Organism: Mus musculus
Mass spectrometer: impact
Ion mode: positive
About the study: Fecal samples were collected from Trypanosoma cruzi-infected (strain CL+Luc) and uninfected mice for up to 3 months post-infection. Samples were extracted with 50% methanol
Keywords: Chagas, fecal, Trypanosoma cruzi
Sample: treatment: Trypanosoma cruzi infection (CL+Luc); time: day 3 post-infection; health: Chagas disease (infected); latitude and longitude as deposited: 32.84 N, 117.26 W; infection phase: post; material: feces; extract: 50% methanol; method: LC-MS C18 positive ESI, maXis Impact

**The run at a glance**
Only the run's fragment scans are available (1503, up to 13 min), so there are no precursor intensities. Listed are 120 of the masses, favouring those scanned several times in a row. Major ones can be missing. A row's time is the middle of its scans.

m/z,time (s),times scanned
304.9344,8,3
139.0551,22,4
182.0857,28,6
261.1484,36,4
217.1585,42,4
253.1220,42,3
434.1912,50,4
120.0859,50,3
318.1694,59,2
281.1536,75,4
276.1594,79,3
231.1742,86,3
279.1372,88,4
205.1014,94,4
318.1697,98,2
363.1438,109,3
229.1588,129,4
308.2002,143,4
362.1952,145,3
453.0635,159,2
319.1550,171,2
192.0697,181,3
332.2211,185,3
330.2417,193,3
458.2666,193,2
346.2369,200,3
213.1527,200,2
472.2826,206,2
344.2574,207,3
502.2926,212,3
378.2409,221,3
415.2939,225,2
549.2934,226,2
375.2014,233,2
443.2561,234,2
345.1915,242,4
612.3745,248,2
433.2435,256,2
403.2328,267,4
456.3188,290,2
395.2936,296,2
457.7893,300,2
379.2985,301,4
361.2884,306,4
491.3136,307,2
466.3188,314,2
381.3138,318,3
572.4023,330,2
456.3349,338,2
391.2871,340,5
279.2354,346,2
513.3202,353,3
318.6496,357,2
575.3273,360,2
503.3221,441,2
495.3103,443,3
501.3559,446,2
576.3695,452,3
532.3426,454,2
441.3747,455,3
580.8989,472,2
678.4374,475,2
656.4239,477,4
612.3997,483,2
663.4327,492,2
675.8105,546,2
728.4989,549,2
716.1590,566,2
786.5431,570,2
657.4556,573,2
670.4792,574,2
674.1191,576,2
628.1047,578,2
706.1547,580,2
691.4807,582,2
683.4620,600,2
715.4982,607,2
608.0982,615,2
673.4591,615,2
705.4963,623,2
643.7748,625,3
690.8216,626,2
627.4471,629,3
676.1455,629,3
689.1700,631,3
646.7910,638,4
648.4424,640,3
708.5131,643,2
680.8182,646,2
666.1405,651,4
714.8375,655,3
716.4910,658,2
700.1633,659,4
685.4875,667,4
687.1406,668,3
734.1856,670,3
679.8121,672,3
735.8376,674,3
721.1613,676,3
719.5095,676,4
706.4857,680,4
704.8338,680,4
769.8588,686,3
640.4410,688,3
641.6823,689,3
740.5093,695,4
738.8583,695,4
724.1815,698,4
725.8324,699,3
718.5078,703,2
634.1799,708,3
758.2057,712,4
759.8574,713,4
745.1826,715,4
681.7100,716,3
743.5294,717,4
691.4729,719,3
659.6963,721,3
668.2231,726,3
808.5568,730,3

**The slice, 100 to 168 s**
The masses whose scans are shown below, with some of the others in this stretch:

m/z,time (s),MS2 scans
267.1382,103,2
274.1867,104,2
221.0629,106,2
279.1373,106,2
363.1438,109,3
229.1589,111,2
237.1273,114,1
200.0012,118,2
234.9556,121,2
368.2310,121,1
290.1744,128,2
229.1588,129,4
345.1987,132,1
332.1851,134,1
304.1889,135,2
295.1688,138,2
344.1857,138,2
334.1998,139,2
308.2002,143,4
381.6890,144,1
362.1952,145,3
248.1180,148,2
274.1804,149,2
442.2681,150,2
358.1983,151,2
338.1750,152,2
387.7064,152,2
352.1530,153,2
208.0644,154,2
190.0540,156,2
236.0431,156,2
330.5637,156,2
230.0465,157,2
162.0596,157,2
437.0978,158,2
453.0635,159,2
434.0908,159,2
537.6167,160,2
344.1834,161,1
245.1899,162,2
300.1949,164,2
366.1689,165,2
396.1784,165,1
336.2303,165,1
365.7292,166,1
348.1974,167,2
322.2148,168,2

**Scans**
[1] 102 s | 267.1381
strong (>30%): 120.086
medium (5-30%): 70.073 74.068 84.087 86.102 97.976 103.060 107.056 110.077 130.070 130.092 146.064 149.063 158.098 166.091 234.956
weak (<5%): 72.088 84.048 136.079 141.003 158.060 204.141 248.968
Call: Tentative composition C18H19O2+. The call may need more than this one scan. Some main peaks are unassigned, so the spectrum may be mixed.

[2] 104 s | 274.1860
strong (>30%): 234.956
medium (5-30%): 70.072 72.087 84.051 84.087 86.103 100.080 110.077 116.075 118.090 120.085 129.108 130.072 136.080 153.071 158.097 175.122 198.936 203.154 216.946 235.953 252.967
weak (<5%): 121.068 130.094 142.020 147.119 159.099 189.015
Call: Likely inorganic or metal-containing ion. This scan alone may not settle the call. (p = 0.67)

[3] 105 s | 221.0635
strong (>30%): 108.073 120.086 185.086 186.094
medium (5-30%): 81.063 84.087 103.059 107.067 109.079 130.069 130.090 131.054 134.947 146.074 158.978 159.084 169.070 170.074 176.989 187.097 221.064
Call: Tentative composition C9H15Cl2N2+. (p = 0.75).
Peak formulas, by exact mass:
m/z 146.074 C7H13ClN+ loss of C2H2ClN
m/z 170.074 C9H13ClN+ loss of H2ClN
m/z 185.086 C9H14ClN2+ loss of HCl
m/z 221.064 C9H15Cl2N2+ (precursor)

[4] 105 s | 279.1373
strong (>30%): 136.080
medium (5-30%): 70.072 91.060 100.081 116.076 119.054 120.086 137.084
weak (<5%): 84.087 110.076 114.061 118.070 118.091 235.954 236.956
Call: Tentative composition C14H19N2O4+. This scan alone may not settle the call. Some main peaks are unassigned, so the spectrum may be mixed.

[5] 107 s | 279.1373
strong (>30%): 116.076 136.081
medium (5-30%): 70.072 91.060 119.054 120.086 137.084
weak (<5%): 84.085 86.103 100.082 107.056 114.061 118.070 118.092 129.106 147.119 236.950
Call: Tentative composition C14H19N2O4+. This scan alone may not settle the call. Some main peaks are unassigned, so the spectrum may be mixed.

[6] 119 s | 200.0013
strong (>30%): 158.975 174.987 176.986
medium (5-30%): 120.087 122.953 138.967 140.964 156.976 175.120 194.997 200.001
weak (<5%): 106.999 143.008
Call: Likely inorganic or metal-containing ion. (p = 0.80)

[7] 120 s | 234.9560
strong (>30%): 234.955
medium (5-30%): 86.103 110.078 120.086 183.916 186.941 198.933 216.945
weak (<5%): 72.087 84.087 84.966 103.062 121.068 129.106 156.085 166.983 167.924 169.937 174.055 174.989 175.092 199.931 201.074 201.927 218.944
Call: Likely inorganic or metal-containing ion. This scan alone may not settle the call. (p = 0.78)

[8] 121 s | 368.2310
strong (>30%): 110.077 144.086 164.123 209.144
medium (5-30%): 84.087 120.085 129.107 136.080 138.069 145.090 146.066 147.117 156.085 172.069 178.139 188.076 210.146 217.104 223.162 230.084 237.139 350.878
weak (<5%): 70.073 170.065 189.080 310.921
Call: Likely formula C17H29N5O4 ([M+H]+, ion C17H30N5O4+). Some main peaks are unassigned, so the spectrum may be mixed.

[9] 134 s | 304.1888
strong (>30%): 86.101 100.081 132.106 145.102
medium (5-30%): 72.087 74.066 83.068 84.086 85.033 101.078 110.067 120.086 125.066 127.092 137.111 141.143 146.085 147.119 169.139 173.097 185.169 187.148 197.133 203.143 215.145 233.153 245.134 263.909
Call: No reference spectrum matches. No confident formula. By mass alone: 147.119 C11H15+, 145.102 C11H13+.

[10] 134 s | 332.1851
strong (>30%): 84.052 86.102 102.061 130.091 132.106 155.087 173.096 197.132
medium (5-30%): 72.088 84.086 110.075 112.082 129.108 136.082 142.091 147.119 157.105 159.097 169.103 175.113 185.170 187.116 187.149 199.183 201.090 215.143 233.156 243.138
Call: Likely formula C14H25N3O6 ([M+H]+, ion C14H26N3O6+). Some main peaks are unassigned, so the spectrum may be mixed.

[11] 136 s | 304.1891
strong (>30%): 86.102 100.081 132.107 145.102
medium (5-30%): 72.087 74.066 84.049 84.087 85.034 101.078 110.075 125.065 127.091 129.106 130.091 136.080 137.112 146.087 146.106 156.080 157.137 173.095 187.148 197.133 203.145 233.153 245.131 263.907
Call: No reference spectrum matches. No confident formula. By mass alone: 145.102 C11H13+.

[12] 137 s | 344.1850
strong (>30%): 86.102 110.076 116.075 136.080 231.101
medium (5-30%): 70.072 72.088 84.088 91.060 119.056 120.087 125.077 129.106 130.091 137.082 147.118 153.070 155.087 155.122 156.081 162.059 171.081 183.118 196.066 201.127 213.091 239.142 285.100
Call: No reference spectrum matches. No confident formula. By mass alone: 155.087 C12H11+, 147.118 C11H15+.

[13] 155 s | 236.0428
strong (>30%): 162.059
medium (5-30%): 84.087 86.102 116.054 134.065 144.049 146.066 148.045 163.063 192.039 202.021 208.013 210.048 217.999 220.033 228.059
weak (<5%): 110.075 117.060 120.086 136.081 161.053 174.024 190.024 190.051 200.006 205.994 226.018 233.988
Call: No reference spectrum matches. Tentative formulas, best first: C8H14NO3S2+ 0.18.

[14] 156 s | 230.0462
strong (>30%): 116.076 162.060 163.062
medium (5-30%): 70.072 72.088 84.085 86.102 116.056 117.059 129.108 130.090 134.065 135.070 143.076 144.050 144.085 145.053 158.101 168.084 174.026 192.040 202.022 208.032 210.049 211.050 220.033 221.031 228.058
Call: Tentative composition C7H13NNaO4S+. Another ion of the same compound would help confirm this. Some main peaks are unassigned, so the spectrum may be mixed.

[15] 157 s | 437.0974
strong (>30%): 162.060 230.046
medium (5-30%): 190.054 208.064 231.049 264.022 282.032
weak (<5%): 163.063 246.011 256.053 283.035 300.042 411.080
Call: Tentative composition C20H18N2NaO8+. (p = 0.87).
Peak formulas, by exact mass:
m/z 230.046 C12H8NO4+

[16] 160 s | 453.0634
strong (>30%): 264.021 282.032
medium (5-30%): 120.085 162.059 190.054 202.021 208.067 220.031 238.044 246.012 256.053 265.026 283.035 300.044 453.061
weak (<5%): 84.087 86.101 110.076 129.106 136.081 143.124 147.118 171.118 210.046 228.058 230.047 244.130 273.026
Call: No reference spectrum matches. Tentative formulas, best first: C18H17N2O10S+ 0.10.

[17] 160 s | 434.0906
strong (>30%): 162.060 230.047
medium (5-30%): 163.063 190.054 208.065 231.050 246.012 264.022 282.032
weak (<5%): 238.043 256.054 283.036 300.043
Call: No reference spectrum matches. Tentative formulas, best first: C15H20N3O10S+ 0.09.

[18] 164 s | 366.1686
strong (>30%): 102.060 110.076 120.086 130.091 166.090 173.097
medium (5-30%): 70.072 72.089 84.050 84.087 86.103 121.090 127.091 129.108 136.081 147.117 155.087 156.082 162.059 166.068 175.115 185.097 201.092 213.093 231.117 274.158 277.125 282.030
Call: Tentative composition C17H24N3O6+. This scan alone may not settle the call. Some main peaks are unassigned, so the spectrum may be mixed.

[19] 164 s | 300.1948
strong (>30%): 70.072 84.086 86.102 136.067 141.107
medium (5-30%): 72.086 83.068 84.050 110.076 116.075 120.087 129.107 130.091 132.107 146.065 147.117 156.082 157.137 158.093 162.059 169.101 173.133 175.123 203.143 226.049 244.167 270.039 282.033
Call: Tentative composition C14H26N3O4+. This scan alone may not settle the call. Some main peaks are unassigned, so the spectrum may be mixed.

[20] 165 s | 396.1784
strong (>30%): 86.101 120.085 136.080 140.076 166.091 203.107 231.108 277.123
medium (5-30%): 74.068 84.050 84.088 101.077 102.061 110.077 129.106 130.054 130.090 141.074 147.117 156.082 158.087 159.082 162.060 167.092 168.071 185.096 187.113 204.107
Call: Likely formula C18H25N3O7 ([M+H]+, ion C18H26N3O7+).

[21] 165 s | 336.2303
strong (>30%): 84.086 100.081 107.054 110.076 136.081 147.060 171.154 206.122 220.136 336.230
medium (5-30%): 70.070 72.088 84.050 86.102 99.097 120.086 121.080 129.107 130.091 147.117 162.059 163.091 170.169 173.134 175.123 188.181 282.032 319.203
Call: Tentative composition C18H30N3O3+. This scan alone may not settle the call. Some main peaks are unassigned, so the spectrum may be mixed.

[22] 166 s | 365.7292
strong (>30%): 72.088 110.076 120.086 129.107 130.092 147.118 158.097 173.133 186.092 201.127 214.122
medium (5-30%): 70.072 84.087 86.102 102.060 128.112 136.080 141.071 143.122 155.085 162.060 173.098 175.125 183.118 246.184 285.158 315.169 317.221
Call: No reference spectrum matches. No confident formula. By mass alone: 158.097 C11H12N+, 141.071 C11H9+.

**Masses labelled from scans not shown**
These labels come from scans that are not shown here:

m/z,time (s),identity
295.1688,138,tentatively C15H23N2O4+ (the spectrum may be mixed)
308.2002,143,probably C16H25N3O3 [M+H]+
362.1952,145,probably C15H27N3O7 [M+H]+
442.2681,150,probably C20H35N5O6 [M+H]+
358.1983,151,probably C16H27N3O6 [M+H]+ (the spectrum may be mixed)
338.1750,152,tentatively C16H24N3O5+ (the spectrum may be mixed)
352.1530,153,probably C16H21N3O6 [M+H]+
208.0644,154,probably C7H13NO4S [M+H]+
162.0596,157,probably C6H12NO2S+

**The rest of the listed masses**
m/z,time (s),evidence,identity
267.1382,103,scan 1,tentatively C18H19O2+ (the spectrum may be mixed)
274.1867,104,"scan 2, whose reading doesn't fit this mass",unassigned
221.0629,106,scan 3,tentatively C9H15Cl2N2+
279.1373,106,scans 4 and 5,tentatively C14H19N2O4+ (the spectrum may be mixed)
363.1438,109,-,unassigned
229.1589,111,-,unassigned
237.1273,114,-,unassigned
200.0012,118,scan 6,probably an inorganic or metal-containing ion
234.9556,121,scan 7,probably an inorganic or metal-containing ion
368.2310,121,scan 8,probably C17H29N5O4 [M+H]+ (the spectrum may be mixed)
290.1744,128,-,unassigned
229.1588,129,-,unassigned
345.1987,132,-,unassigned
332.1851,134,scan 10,probably C14H25N3O6 [M+H]+ (the spectrum may be mixed)
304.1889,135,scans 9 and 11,unassigned
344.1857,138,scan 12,unassigned
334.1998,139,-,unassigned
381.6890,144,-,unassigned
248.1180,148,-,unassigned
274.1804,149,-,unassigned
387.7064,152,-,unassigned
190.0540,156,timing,probably [M+H-H2O]+ of the molecule that gives 208.0644 (C7H13NO4S)
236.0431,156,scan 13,unassigned
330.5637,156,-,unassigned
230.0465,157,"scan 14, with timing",probably [M+Na]+ of the molecule that gives 208.0644 (C7H13NO4S)
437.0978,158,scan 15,tentatively C20H18N2NaO8+
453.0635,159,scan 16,unassigned
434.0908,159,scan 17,unassigned
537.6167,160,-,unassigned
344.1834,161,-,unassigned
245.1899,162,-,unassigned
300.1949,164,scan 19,tentatively C14H26N3O4+ (the spectrum may be mixed)
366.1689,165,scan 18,tentatively C17H24N3O6+ (the spectrum may be mixed)
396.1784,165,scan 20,probably C18H25N3O7 [M+H]+
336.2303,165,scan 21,tentatively C18H30N3O3+ (the spectrum may be mixed)
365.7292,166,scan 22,unassigned
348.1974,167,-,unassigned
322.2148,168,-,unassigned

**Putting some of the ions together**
- At 154 s, 3 masses probably come from one molecule, C7H13NO4S: 208.0644 [M+H]+, 230.0465 [M+Na]+ and 190.0540 [M+H-H2O]+.